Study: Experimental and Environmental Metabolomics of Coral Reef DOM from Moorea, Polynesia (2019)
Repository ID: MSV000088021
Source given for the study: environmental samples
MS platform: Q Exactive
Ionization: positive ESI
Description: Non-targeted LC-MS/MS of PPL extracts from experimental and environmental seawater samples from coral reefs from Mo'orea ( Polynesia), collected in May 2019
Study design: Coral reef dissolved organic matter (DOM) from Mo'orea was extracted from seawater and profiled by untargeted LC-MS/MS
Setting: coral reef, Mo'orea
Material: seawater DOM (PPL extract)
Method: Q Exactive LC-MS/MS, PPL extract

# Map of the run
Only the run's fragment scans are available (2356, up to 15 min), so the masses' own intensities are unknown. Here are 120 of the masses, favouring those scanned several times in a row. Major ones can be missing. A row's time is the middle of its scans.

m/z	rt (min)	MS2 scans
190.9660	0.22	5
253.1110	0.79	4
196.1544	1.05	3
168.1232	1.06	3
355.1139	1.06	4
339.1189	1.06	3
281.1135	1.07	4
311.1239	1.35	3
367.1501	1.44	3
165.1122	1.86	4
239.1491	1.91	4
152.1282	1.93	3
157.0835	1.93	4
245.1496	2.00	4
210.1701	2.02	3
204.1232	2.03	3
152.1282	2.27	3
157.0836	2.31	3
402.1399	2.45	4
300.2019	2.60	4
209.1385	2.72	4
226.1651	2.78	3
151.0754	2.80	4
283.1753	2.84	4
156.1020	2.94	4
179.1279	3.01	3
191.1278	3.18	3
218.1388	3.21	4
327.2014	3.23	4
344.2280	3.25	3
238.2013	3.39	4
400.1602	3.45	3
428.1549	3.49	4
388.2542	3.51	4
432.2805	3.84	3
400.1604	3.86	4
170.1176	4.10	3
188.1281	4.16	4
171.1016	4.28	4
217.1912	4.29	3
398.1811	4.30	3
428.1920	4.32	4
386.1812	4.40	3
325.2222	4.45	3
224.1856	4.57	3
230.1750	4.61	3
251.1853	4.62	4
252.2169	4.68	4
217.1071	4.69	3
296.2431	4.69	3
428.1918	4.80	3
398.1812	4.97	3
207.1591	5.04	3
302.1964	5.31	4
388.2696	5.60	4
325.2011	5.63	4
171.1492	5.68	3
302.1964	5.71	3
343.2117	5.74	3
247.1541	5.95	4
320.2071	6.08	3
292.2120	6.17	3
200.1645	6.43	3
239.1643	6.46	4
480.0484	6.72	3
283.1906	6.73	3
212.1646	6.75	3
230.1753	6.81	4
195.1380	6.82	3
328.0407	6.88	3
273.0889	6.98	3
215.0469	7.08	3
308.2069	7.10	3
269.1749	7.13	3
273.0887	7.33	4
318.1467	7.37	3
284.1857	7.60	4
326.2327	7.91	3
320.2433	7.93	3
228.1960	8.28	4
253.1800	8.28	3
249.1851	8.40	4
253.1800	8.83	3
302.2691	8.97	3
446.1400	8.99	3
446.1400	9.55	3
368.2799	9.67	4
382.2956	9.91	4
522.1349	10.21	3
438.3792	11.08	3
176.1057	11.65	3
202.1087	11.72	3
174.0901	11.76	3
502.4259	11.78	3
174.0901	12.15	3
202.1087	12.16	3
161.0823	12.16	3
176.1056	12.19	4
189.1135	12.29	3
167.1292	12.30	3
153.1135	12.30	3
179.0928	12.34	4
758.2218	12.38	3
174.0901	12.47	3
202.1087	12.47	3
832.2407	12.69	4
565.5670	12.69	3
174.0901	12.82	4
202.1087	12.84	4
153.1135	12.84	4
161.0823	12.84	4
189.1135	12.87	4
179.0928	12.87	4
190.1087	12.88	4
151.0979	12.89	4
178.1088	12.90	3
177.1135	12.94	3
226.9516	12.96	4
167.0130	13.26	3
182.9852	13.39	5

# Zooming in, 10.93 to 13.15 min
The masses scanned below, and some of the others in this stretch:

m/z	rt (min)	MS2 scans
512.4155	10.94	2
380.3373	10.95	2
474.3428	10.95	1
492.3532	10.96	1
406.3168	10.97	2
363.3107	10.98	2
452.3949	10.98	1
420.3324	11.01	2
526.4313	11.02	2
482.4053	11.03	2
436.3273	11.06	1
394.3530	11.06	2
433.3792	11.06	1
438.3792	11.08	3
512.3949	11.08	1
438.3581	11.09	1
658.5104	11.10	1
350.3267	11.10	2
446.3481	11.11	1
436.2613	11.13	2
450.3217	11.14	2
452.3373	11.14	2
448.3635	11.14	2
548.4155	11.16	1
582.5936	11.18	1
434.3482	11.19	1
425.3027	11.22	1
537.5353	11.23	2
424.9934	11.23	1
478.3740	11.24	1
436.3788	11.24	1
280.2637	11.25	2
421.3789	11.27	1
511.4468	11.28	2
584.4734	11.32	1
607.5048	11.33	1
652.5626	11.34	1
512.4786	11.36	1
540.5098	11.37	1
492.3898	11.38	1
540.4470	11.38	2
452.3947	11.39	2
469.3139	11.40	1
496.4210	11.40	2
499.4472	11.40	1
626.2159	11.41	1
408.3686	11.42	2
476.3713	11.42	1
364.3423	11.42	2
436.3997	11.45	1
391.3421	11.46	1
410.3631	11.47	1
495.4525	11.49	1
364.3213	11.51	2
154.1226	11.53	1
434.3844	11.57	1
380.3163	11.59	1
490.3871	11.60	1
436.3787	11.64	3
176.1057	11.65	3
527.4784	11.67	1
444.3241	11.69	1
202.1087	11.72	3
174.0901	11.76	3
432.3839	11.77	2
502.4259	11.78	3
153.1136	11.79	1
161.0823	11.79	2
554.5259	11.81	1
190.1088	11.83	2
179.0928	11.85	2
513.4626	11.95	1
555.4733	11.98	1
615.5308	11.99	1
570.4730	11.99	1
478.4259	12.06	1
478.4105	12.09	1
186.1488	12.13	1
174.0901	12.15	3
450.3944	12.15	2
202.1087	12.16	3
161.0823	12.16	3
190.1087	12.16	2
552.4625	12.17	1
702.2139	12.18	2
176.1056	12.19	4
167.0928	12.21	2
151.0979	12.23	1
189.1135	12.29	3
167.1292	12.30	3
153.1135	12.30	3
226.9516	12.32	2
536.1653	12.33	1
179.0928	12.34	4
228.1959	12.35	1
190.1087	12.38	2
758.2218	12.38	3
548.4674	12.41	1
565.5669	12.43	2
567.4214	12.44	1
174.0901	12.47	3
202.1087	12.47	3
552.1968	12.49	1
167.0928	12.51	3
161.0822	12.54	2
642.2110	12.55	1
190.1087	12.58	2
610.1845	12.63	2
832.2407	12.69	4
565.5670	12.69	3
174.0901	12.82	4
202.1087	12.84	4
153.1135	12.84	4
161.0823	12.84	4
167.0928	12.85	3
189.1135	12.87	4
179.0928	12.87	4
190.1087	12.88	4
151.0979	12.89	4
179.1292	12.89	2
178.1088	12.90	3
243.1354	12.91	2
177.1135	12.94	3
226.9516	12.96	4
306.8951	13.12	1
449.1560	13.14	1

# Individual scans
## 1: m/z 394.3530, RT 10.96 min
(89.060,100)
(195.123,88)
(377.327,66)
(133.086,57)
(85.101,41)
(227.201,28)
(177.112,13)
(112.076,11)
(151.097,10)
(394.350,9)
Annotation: C21H48NO5+; most likely C21H44O5 as [M+NH4]+. No structure assigned. (p = 0.90).
Annotated peaks:
- 394.350 C21H48NO5+ precursor
- 377.327 C21H45O5+ loss of NH3
- 195.123 C8H19O5+ loss of C13H29N
- 151.097 C6H15O4+
- 85.101 C6H13+
Ranked candidates for C21H44O5 [M+NH4]+:
- 2-[2-[2-(2-tridecoxyethoxy)ethoxy]ethoxy]ethanol, CCCCCCCCCCCCCOCCOCCOCCOCCO, p=13%
- 2-[2-[2-(2-tridecan-7-yloxyethoxy)ethoxy]ethoxy]ethanol, CCCCCCC(CCCCCC)OCCOCCOCCOCCO, p=6%
- CCCCCCCCCCCC(C)OCCOCCOCCOCCO (in silico), p=4%
- something else, p=77%

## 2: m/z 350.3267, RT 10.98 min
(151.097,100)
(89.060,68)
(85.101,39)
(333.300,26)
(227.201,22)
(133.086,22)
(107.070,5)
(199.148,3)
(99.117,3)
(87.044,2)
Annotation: Tentatively 2-[2-(2-tridecoxyethoxy)ethoxy]ethanol, CCCCCCCCCCCCCOCCOCCOCCO or a related isomer (C19H40O4, [M+NH4]+). (p = 0.56).
Annotated peaks:
- 333.300 C19H41O4+ loss of NH3
- 151.097 C6H15O4+ loss of C13H29N
- 107.070 C4H11O3+
- 85.101 C6H13+

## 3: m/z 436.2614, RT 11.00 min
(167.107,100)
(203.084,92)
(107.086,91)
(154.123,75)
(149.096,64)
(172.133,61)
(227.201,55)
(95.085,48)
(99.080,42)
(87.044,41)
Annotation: Ranked ion formulas (unconfirmed): C24H39NO4P+ 0.26. Low-mass fragments fit 167.107 C10H15O2+, 154.123 C9H16NO+, 149.096 C10H13O+, 107.086 C8H11+, 99.080 C6H11O+, 95.085 C7H11+, 87.044 C4H7O2+.

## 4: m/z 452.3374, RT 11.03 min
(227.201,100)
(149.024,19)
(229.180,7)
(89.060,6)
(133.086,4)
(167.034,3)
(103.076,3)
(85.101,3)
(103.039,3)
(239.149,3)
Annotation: Ion formula C26H46NO5+; adduct and structure open. (p = 0.96).
Annotated peaks:
- 229.180 C13H25O3+
- 227.201 C14H27O2+
- 149.024 C8H5O3+

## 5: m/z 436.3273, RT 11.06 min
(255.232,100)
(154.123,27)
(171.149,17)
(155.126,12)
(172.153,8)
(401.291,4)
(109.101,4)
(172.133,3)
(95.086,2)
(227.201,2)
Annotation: Best ion formula, uncertain: C22H46NO7+. Another ion of the same compound would help confirm this. (p = 0.54).
Annotated peaks:
- 255.232 C16H31O2+ loss of C6H15NO5
- 154.123 C9H16NO+

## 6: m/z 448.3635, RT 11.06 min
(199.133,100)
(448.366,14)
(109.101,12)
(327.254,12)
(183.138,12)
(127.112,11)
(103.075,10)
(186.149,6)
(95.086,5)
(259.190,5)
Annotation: C24H50NO6+; most likely C24H46O6 as [M+NH4]+. No structure assigned. This scan alone may not settle the call. (p = 0.91).
Annotated peaks:
- 448.366 C24H50NO6+ precursor
- 259.190 C14H27O4+ loss of C10H23NO2
- 199.133 C11H19O3+
- 186.149 C10H20NO2+
- 183.138 C11H19O2+
- 127.112 C8H15O+
- 109.101 C8H13+
- 103.075 C5H11O2+
- 95.086 C7H11+

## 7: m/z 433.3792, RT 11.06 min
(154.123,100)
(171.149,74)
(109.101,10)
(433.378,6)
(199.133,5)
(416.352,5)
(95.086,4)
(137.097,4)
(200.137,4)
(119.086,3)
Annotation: Ion formula C27H49N2O2+; adduct and structure open. (p = 0.99).
Annotated peaks:
- 433.378 C27H49N2O2+ precursor
- 416.352 C27H46NO2+ loss of NH3
- 171.149 C9H19N2O+
- 154.123 C9H16NO+
- 109.101 C8H13+
- 95.086 C7H11+

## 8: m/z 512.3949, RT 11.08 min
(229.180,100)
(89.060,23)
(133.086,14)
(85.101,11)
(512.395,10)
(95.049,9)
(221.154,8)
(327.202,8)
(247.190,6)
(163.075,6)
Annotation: Best ion formula, uncertain: C29H54NO6+. (p = 0.88).
Annotated peaks:
- 512.395 C29H54NO6+ precursor
- 247.190 C13H27O4+
- 229.180 C13H25O3+
- 221.154 C14H21O2+
- 163.075 C10H11O2+
- 95.049 C6H7O+
- 85.101 C6H13+

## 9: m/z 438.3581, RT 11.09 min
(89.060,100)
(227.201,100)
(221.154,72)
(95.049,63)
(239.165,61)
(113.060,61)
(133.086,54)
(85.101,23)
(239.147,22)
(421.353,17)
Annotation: Best ion formula, uncertain: C26H48NO4+. Another ion of the same compound would help confirm this. (p = 0.76).
Annotated peaks:
- 239.165 C14H23O3+ loss of C12H25NO
- 227.201 C14H27O2+
- 221.154 C14H21O2+
- 113.060 C6H9O2+
- 95.049 C6H7O+
- 85.101 C6H13+

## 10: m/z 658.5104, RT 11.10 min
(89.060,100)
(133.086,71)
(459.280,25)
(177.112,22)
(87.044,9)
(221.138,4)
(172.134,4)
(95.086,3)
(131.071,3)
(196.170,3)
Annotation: C33H72NO11+; most likely C33H68O11 as [M+NH4]+. No structure assigned. (p = 0.76). Likely class: Organooxygen compounds.
Annotated peaks:
- 459.280 C20H43O11+ loss of C13H29N
- 221.138 C10H21O5+
- 177.112 C8H17O4+
- 133.086 C6H13O3+
- 89.060 C4H9O2+
- 87.044 C4H7O2+
Ranked candidates for C33H68O11 [M+NH4]+:
- C13-Alcohol-10-ethoxylate, CCCCCCCCCCCCCOCCOCCOCCOCCOCCOCCOCCOCCOCCOCCO, p=23%
- CCCCCCCCCCCC(C)OCCOCCOCCOCCOCCOCCOCCOCCOCCOCCO, p=20%
- CC(C)CCCCCCCCCCOCCOCCOCCOCCOCCOCCOCCOCCOCCOCCO, p=5%
- something else, p=52%

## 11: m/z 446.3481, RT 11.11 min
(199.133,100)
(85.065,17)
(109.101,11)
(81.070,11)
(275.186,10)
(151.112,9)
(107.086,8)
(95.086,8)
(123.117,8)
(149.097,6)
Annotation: C24H48NO6+; most likely C24H44O6 as [M+NH4]+. No structure assigned. (p = 0.84).
Annotated peaks:
- 275.186 C14H27O5+ loss of C10H21NO
- 199.133 C11H19O3+
- 151.112 C10H15O+
- 149.097 C10H13O+
- 123.117 C9H15+
- 109.101 C8H13+
- 107.086 C8H11+
- 95.086 C7H11+
- 85.065 C5H9O+
- 81.070 C6H9+

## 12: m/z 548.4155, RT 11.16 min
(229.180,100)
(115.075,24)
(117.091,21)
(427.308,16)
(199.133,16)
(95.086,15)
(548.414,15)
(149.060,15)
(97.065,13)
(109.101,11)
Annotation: Ranked ion formulas (unconfirmed): C29H58NO8+ 0.76. If C29H58NO8+: assigned ions: 229.180 C13H25O3+, 199.133 C11H19O3+, 149.060 C9H9O2+, 117.091 C6H13O2+, 115.075 C6H11O2+, 109.101 C8H13+, 97.065 C6H9O+, 95.086 C7H11+.

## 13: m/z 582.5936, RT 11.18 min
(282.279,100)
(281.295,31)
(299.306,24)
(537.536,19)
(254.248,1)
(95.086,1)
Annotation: C36H76N3O2+; most likely C36H72N2O2 as [M+NH4]+. No structure assigned. (p = 0.76).
Annotated peaks:
- 537.536 C34H69N2O2+ loss of C2H7N
- 299.306 C18H39N2O+
- 282.279 C18H36NO+
- 281.295 C18H37N2+
Ranked candidates for C36H72N2O2 [M+NH4]+:
- N-[2-(hexadecanoylamino)ethyl]octadecanamide, CCCCCCCCCCCCCCCCCC(=O)NCCNC(=O)CCCCCCCCCCCCCCC, p=62%
- something else, p=38%

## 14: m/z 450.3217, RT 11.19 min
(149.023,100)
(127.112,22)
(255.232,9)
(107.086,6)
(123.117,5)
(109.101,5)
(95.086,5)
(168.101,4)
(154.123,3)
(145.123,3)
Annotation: Ion formula C26H44NO5+; adduct and structure open. (p = 1.00).
Annotated peaks:
- 255.232 C16H31O2+ loss of C10H13NO3
- 168.101 C9H14NO2+
- 149.023 C8H5O3+
- 127.112 C8H15O+
- 123.117 C9H15+
- 109.101 C8H13+
- 107.086 C8H11+
- 95.086 C7H11+

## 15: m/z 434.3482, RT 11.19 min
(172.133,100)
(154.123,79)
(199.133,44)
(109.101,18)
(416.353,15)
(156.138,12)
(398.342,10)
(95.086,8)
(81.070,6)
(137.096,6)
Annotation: Best ion formula, uncertain: C23H48NO6+. This scan alone may not settle the call. (p = 0.69).
Annotated peaks:
- 199.133 C11H19O3+
- 172.133 C9H18NO2+
- 156.138 C9H18NO+
- 154.123 C9H16NO+
- 137.096 C9H13O+
- 109.101 C8H13+
- 95.086 C7H11+
- 81.070 C6H9+

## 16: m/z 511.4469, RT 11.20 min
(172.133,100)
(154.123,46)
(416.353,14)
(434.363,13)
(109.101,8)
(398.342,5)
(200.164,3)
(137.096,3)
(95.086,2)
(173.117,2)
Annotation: Ion formula C30H59N2O4+; adduct and structure open. (p = 0.91).
Annotated peaks:
- 434.363 C27H48NO3+
- 416.353 C27H46NO2+
- 398.342 C27H44NO+
- 172.133 C9H18NO2+
- 154.123 C9H16NO+
- 109.101 C8H13+

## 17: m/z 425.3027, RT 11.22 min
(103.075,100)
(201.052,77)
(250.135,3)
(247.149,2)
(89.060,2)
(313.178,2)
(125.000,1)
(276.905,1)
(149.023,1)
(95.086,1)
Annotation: Ranked ion formulas (unconfirmed): C21H46O6P+ 0.73; C26H42NaO3+ 0.11. Top candidate: [M+H]+ of C21H45O6P. If C21H46O6P+: peaks explained: 201.052 C5H14O6P+, 103.075 C5H11O2+.

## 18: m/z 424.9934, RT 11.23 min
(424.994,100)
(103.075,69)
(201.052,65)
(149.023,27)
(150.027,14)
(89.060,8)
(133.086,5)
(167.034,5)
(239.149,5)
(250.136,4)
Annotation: Low-mass fragments fit 133.086 C6H13O3+, 103.075 C5H11O2+, 89.060 C4H9O2+.

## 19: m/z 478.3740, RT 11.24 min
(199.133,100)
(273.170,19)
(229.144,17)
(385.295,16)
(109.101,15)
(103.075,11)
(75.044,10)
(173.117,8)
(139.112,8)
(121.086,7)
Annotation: C25H52NO7+; most likely C25H48O7 as [M+NH4]+. No structure assigned. (p = 0.93).
Annotated peaks:
- 385.295 C22H41O5+
- 229.144 C12H21O4+
- 199.133 C11H19O3+
- 173.117 C9H17O3+
- 139.112 C9H15O+
- 121.086 C5H13O3+
- 109.101 C8H13+
- 103.075 C5H11O2+
- 75.044 C3H7O2+

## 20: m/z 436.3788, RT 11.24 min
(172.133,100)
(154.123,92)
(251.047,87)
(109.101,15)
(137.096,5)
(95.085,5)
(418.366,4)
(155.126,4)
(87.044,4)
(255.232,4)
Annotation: C27H50NO3+; most likely C27H49NO3 as [M+H]+. No structure assigned. (p = 0.89).
Annotated peaks:
- 172.133 C9H18NO2+
- 154.123 C9H16NO+
- 137.096 C9H13O+
- 109.101 C8H13+
- 95.085 C7H11+

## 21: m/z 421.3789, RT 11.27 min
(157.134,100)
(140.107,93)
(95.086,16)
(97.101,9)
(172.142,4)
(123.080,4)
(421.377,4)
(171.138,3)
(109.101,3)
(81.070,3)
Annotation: Best ion formula, uncertain: C26H49N2O2+. (p = 0.69).
Annotated peaks:
- 421.377 C26H49N2O2+ precursor
- 157.134 C8H17N2O+
- 140.107 C8H14NO+
- 123.080 C8H11O+
- 97.101 C7H13+
- 95.086 C7H11+

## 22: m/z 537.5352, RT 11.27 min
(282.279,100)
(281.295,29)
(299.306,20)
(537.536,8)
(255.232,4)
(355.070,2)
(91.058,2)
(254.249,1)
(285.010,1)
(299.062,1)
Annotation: Likely N-[2-(hexadecanoylamino)ethyl]hexadecanamide, CCCCCCCCCCCCCCCC(=O)NCCNC(=O)CCCCCCCCCCCCCCC or a close isomer (C34H68N2O2, [M+H]+). (p = 0.73).
Annotated peaks:
- 537.536 C34H69N2O2+ precursor
- 299.306 C18H39N2O+
- 282.279 C18H36NO+
- 281.295 C18H37N2+
- 255.232 C16H31O2+

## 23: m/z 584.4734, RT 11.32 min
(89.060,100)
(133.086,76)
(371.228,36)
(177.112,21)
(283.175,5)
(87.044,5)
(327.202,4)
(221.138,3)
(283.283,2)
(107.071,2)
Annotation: Tentatively CCCCCCCCCCCCCCOCCOCCOCCOCCOCCOCCOCCOCCO or a related isomer (C30H62O9, [M+NH4]+). (p = 0.60).
Annotated peaks:
- 371.228 C16H35O9+
- 327.202 C14H31O8+
- 283.175 C12H27O7+
- 177.112 C8H17O4+
- 133.086 C6H13O3+
- 89.060 C4H9O2+
- 87.044 C4H7O2+

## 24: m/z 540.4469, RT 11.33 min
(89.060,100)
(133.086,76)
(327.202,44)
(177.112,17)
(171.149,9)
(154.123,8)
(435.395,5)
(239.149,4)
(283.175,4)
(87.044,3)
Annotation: Tentatively CCCCCCCCCCCCCCOCCOCCOCCOCCOCCOCCOCCO or a related isomer (C28H58O8, [M+NH4]+). (p = 0.60).
Annotated peaks:
- 327.202 C14H31O8+
- 239.149 C10H23O6+
- 154.123 C9H16NO+

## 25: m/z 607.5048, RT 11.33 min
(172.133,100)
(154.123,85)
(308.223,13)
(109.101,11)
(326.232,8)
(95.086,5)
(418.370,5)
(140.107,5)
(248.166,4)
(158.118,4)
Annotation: Best ion formula, uncertain: C36H67N2O5+. (p = 0.84).
Annotated peaks:
- 418.370 C27H48NO2+ loss of C9H19NO3
- 326.232 C18H32NO4+
- 308.223 C18H30NO3+
- 172.133 C9H18NO2+
- 158.118 C8H16NO2+
- 154.123 C9H16NO+
- 140.107 C8H14NO+
- 109.101 C8H13+
- 95.086 C7H11+

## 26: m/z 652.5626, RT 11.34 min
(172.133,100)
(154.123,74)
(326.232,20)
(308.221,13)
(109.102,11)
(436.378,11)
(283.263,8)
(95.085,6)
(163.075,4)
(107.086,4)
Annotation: Best ion formula, uncertain: C38H74N3O5+. Another ion of the same compound would help confirm this. (p = 0.53).
Annotated peaks:
- 436.378 C27H50NO3+
- 326.232 C18H32NO4+
- 283.263 C18H35O2+
- 172.133 C9H18NO2+
- 163.075 C10H11O2+
- 154.123 C9H16NO+
- 109.102 C8H13+
- 107.086 C8H11+
- 95.085 C7H11+

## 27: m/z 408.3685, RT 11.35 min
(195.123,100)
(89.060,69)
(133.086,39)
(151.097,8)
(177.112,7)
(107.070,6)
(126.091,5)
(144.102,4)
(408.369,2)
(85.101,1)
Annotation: Tentatively 2-[2-[2-(2-tetradecoxyethoxy)ethoxy]ethoxy]ethanol, CCCCCCCCCCCCCCOCCOCCOCCOCCO or a related isomer (C22H46O5, [M+NH4]+). (p = 0.64). Likely class: Organooxygen compounds.
Annotated peaks:
- 408.369 C22H50NO5+ precursor
- 195.123 C8H19O5+
- 151.097 C6H15O4+
- 107.070 C4H11O3+

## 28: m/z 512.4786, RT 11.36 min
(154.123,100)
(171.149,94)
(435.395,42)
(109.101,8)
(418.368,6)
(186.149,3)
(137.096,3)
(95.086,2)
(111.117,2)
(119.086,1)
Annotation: Ranked ion formulas (unconfirmed): C30H62N3O3+ 0.79. Top candidate: [M+H]+ of C30H61N3O3. If C30H62N3O3+: assigned product ions: 435.395 C27H51N2O2+, 171.149 C9H19N2O+, 154.123 C9H16NO+, 109.101 C8H13+.

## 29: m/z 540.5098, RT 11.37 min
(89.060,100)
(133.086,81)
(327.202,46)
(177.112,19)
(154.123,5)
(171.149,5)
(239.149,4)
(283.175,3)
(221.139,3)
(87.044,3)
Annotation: Low-mass fragments fit 133.086 C6H13O3+, 89.060 C4H9O2+.

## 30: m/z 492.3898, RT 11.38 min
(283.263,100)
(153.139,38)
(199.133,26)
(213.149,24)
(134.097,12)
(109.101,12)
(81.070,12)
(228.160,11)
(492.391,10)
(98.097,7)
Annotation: Best ion formula, uncertain: C26H54NO7+. Another ion of the same compound would help confirm this. (p = 0.77).
Annotated peaks:
- 492.391 C26H54NO7+ precursor
- 283.263 C18H35O2+
- 228.160 C12H22NO3+
- 213.149 C12H21O3+
- 199.133 C11H19O3+
- 134.097 C9H12N+
- 109.101 C8H13+
- 98.097 C6H12N+
- 81.070 C6H9+

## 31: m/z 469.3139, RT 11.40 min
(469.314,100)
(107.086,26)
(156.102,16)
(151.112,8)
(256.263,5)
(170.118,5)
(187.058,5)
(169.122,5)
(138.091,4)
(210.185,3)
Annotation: Low-mass fragments fit 170.118 C9H16NO2+, 169.122 C10H17O2+, 156.102 C8H14NO2+, 151.112 C10H15O+, 138.091 C8H12NO+, 107.086 C8H11+.

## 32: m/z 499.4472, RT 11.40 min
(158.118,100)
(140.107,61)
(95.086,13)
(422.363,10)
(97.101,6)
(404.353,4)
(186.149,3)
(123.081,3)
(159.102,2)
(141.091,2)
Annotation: Best ion formula, uncertain: C29H59N2O4+. (p = 0.85). Likely class: Fatty Acyls.
Annotated peaks:
- 422.363 C26H48NO3+
- 404.353 C26H46NO2+
- 158.118 C8H16NO2+
- 140.107 C8H14NO+
- 97.101 C7H13+
- 95.086 C7H11+

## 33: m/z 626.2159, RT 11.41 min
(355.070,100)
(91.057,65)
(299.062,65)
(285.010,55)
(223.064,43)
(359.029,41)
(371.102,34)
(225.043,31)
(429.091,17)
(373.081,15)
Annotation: Reads as siloxane background ion. (p = 0.95)

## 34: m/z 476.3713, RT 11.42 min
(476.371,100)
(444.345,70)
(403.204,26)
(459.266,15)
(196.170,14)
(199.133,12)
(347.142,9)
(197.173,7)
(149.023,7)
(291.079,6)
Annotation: Mass differences fit CH4O to 444.345.

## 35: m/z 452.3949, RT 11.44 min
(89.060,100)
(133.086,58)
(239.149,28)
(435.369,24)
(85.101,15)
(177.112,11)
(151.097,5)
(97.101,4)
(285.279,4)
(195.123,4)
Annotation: Likely CCCCCCCCCCCCCCOCCOCCOCCOCCOCCO or a close isomer (C24H50O6, [M+NH4]+). (p = 0.73).
Annotated peaks:
- 435.369 C24H51O6+ loss of NH3
- 239.149 C10H23O6+
- 151.097 C6H15O4+
- 97.101 C7H13+
- 85.101 C6H13+

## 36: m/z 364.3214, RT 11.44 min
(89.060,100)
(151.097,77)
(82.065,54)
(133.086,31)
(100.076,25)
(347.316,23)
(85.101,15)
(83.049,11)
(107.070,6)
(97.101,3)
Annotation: Ion formula C23H42NO2+; adduct and structure open. This scan alone may not settle the call. (p = 0.97).
Annotated peaks:
- 100.076 C5H10NO+
- 85.101 C6H13+
- 83.049 C5H7O+
- 82.065 C5H8N+

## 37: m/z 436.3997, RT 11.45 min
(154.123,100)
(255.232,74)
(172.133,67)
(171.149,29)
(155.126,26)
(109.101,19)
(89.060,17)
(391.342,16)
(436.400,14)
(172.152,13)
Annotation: Best ion formula, uncertain: C24H54NO5+. (p = 0.60).
Annotated peaks:
- 436.400 C24H54NO5+ precursor
- 391.342 C22H47O5+ loss of C2H7N
- 172.133 C9H18NO2+
- 154.123 C9H16NO+
- 109.101 C8H13+

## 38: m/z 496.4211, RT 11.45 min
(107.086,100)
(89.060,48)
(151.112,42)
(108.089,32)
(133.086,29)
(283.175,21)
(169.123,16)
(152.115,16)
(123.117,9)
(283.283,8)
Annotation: Tentatively 3,6,9,12,15,18-Hexaoxadotriacontan-1-ol, CCCCCCCCCCCCCCOCCOCCOCCOCCOCCOCCO or a related isomer (C26H54O7, [M+NH4]+). (p = 0.50).
Annotated peaks:
- 283.175 C12H27O7+
- 169.123 C10H17O2+
- 151.112 C10H15O+
- 123.117 C9H15+
- 107.086 C8H11+
Ranked candidates for C26H54O7 [M+NH4]+:
- 3,6,9,12,15,18-Hexaoxadotriacontan-1-ol, CCCCCCCCCCCCCCOCCOCCOCCOCCOCCOCCO, p=27%
- something else, p=73%

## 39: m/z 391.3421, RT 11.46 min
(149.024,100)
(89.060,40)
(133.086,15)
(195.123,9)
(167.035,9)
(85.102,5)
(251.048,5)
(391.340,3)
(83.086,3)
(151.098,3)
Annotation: Comes out with scan 27, and together they fit one molecule, C22H46O5, as [M+NH4]+ there and [M+H]+ here. So this ion is probably C22H47O5+.

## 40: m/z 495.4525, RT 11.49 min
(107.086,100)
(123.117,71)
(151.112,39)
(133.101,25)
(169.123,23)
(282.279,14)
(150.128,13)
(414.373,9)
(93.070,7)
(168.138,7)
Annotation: Best ion formula, uncertain: C30H59N2O3+. Another ion of the same compound would help confirm this. (p = 0.74).
Annotated peaks:
- 414.373 C28H48NO+
- 282.279 C18H36NO+
- 169.123 C10H17O2+
- 168.138 C10H18NO+
- 151.112 C10H15O+
- 150.128 C10H16N+
- 133.101 C10H13+
- 123.117 C9H15+
- 107.086 C8H11+
- 93.070 C7H9+

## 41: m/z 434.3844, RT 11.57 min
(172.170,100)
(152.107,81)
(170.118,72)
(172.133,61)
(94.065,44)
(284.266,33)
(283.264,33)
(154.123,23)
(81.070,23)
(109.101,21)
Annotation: Best ion formula, uncertain: C24H52NO5+. Another ion of the same compound would help confirm this. (p = 0.78).
Annotated peaks:
- 172.170 C10H22NO+
- 172.133 C9H18NO2+
- 170.118 C9H16NO2+
- 154.123 C9H16NO+
- 152.107 C9H14NO+
- 109.101 C8H13+
- 94.065 C6H8N+
- 81.070 C6H9+

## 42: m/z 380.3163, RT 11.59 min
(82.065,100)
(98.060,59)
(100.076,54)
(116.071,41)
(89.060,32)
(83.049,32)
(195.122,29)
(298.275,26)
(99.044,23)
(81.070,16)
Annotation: C23H42NO3+; most likely C23H41NO3 as [M+H]+. No structure assigned. (p = 0.77).
Annotated peaks:
- 298.275 C18H36NO2+ loss of C5H6O
- 116.071 C5H10NO2+
- 100.076 C5H10NO+
- 99.044 C5H7O2+
- 98.060 C5H8NO+
- 83.049 C5H7O+
- 82.065 C5H8N+
- 81.070 C6H9+

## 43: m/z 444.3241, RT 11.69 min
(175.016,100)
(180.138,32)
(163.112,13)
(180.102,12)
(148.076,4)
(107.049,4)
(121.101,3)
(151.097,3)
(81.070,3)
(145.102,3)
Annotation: Best ion formula, uncertain: C26H47KNO2+. Another ion of the same compound would help confirm this. (p = 0.50).
Annotated peaks:
- 180.138 C11H18NO+
- 180.102 C10H14NO2+
- 175.016 C8H8KO2+
- 163.112 C11H15O+

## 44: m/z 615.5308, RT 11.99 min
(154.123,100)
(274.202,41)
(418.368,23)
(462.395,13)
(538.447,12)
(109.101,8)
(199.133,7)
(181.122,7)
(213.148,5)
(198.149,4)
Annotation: Best ion formula, uncertain: C35H71N2O6+. (p = 0.65).
Annotated peaks:
- 538.447 C32H60NO5+
- 274.202 C14H28NO4+
- 213.148 C12H21O3+
- 199.133 C11H19O3+
- 198.149 C11H20NO2+
- 181.122 C11H17O2+
- 154.123 C9H16NO+
- 109.101 C8H13+

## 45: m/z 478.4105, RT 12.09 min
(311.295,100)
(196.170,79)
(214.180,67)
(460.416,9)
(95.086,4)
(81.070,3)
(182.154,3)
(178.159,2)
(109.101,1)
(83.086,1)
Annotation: Ion formula C26H56NO6+; adduct and structure open. (p = 0.98).
Annotated peaks:
- 214.180 C12H24NO2+
- 196.170 C12H22NO+
- 95.086 C7H11+

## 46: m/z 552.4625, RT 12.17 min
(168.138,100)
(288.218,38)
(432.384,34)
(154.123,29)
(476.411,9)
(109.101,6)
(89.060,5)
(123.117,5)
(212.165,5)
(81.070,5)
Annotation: Ion formula C33H62NO5+; adduct and structure open. This scan alone may not settle the call. (p = 0.97).
Annotated peaks:
- 476.411 C30H54NO3+ loss of C3H8O2
- 432.384 C28H50NO2+ loss of C5H12O3
- 288.218 C15H30NO4+
- 212.165 C12H22NO2+
- 168.138 C10H18NO+
- 154.123 C9H16NO+
- 123.117 C9H15+
- 109.101 C8H13+
- 81.070 C6H9+

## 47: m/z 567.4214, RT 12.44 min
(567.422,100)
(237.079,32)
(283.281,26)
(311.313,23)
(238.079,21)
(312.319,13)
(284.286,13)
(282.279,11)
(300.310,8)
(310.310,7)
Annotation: Best ion formula, uncertain: C40H55O2+. This spectrum alone may not be enough to confirm it.

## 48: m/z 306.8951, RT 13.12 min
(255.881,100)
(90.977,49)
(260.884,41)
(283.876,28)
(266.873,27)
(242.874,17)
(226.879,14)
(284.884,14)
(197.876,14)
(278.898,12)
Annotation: Reads as inorganic or metal-containing ion. (p = 0.80)

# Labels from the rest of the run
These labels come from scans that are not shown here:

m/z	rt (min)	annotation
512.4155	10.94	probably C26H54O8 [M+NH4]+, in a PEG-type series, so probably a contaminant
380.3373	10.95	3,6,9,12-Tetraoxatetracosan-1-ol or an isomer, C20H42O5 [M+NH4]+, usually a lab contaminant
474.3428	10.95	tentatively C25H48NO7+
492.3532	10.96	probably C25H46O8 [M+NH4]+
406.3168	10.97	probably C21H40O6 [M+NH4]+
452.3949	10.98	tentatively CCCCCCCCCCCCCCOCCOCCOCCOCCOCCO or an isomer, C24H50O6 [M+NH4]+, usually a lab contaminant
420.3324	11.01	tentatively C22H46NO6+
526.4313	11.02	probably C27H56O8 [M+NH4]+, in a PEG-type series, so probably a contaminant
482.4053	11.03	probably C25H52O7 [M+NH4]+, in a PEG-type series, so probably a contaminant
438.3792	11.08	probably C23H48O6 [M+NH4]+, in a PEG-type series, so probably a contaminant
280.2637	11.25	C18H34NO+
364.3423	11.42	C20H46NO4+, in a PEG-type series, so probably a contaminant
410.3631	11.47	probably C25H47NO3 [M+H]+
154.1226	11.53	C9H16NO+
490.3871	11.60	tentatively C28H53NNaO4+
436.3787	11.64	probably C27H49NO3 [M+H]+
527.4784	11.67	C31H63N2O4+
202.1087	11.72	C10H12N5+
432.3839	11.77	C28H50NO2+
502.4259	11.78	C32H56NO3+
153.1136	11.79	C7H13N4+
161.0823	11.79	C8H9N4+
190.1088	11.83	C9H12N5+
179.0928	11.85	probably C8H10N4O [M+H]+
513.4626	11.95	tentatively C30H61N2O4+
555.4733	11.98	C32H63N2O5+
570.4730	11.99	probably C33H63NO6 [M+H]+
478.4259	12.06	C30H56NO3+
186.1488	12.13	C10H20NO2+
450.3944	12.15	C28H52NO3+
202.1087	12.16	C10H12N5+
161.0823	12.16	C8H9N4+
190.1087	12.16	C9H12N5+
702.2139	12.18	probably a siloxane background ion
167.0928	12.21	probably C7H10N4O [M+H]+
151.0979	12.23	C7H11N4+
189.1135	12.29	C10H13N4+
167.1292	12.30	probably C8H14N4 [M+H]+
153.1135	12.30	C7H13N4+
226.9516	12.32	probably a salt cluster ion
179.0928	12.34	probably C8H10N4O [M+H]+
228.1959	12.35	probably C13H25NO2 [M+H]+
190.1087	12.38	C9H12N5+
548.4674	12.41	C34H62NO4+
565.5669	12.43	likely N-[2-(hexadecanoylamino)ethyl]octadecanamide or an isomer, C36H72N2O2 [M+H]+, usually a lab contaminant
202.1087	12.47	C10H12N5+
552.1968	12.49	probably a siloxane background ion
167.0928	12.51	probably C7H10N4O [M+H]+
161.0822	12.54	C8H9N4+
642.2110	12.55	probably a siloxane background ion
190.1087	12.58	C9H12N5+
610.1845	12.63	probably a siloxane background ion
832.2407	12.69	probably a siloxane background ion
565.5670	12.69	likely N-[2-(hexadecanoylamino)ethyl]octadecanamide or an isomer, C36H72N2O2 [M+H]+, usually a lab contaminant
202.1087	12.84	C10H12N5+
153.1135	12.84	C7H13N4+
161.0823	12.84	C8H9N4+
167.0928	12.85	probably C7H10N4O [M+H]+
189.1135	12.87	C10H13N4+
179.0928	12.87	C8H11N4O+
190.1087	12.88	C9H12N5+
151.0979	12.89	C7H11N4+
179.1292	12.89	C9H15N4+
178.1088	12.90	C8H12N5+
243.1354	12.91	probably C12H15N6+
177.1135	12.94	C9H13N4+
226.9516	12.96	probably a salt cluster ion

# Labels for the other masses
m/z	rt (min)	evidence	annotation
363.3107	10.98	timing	probably [M+H]+ of the molecule that gives 380.3373 (3,6,9,12-Tetraoxatetracosan-1-ol or an isomer), usually a lab contaminant
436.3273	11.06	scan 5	tentatively C22H46NO7+
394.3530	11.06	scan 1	probably C21H44O5 [M+NH4]+, in a PEG-type series, so probably a contaminant
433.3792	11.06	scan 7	C27H49N2O2+
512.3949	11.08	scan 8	tentatively C29H54NO6+
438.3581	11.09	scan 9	tentatively C26H48NO4+
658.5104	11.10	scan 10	probably C33H68O11 [M+NH4]+
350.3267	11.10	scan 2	tentatively 2-[2-(2-tridecoxyethoxy)ethoxy]ethanol or an isomer, C19H40O4 [M+NH4]+, usually a lab contaminant
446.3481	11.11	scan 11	probably C24H44O6 [M+NH4]+
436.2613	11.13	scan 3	unknown
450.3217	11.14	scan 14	C26H44NO5+
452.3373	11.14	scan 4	C26H46NO5+
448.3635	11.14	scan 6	probably C24H46O6 [M+NH4]+
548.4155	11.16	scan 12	unknown
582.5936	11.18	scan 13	probably C36H72N2O2 [M+NH4]+
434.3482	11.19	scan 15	tentatively C23H48NO6+
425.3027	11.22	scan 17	unknown
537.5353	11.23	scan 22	likely N-[2-(hexadecanoylamino)ethyl]hexadecanamide or an isomer, C34H68N2O2 [M+H]+, usually a lab contaminant
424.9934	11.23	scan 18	unknown
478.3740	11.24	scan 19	probably C25H48O7 [M+NH4]+
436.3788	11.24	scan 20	probably C27H49NO3 [M+H]+
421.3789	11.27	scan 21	tentatively C26H49N2O2+
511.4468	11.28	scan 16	C30H59N2O4+
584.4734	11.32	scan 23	tentatively CCCCCCCCCCCCCCOCCOCCOCCOCCOCCOCCOCCOCCO or an isomer, C30H62O9 [M+NH4]+, usually a lab contaminant
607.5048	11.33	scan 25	tentatively C36H67N2O5+
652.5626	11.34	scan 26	tentatively C38H74N3O5+
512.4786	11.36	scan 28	unknown
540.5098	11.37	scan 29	unknown
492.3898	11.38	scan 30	tentatively C26H54NO7+
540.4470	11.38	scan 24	tentatively CCCCCCCCCCCCCCOCCOCCOCCOCCOCCOCCOCCO or an isomer, C28H58O8 [M+NH4]+, usually a lab contaminant
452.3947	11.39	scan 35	likely CCCCCCCCCCCCCCOCCOCCOCCOCCOCCO or an isomer, C24H50O6 [M+NH4]+, usually a lab contaminant
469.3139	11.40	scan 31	unknown
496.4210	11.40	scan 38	tentatively 3,6,9,12,15,18-Hexaoxadotriacontan-1-ol or an isomer, C26H54O7 [M+NH4]+, usually a lab contaminant
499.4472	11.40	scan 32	tentatively C29H59N2O4+
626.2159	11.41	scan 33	probably a siloxane background ion
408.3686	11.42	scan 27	tentatively 2-[2-[2-(2-tetradecoxyethoxy)ethoxy]ethoxy]ethanol or an isomer, C22H46O5 [M+NH4]+, usually a lab contaminant
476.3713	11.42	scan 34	unknown
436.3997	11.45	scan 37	tentatively C24H54NO5+
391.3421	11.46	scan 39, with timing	probably [M+H]+ of the molecule that gives 408.3686 (C22H46O5), usually a lab contaminant
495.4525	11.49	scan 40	tentatively C30H59N2O3+
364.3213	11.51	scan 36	probably C23H42NO2+
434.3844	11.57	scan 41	tentatively C24H52NO5+
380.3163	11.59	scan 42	probably C23H41NO3 [M+H]+
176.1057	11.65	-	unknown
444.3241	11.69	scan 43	tentatively C26H47KNO2+
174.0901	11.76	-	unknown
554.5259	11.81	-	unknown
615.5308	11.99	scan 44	tentatively C35H71N2O6+
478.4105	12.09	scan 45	C26H56NO6+
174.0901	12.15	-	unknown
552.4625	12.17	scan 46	probably C33H62NO5+
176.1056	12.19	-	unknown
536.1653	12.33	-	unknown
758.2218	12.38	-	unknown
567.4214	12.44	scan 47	tentatively C40H55O2+
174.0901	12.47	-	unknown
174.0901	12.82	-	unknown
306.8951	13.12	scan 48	probably an inorganic or metal-containing ion
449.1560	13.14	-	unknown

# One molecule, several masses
- At 10.95 min, 2 masses probably come from one molecule, 3,6,9,12-Tetraoxatetracosan-1-ol or an isomer (C20H42O5), usually a lab contaminant: 380.3373 [M+NH4]+ and 363.3107 [M+H]+.
- At 11.42 min, 2 masses probably come from one molecule, tentatively 2-[2-[2-(2-tetradecoxyethoxy)ethoxy]ethoxy]ethanol or an isomer (C22H46O5), usually a lab contaminant: 408.3686 [M+NH4]+ and 391.3421 [M+H]+.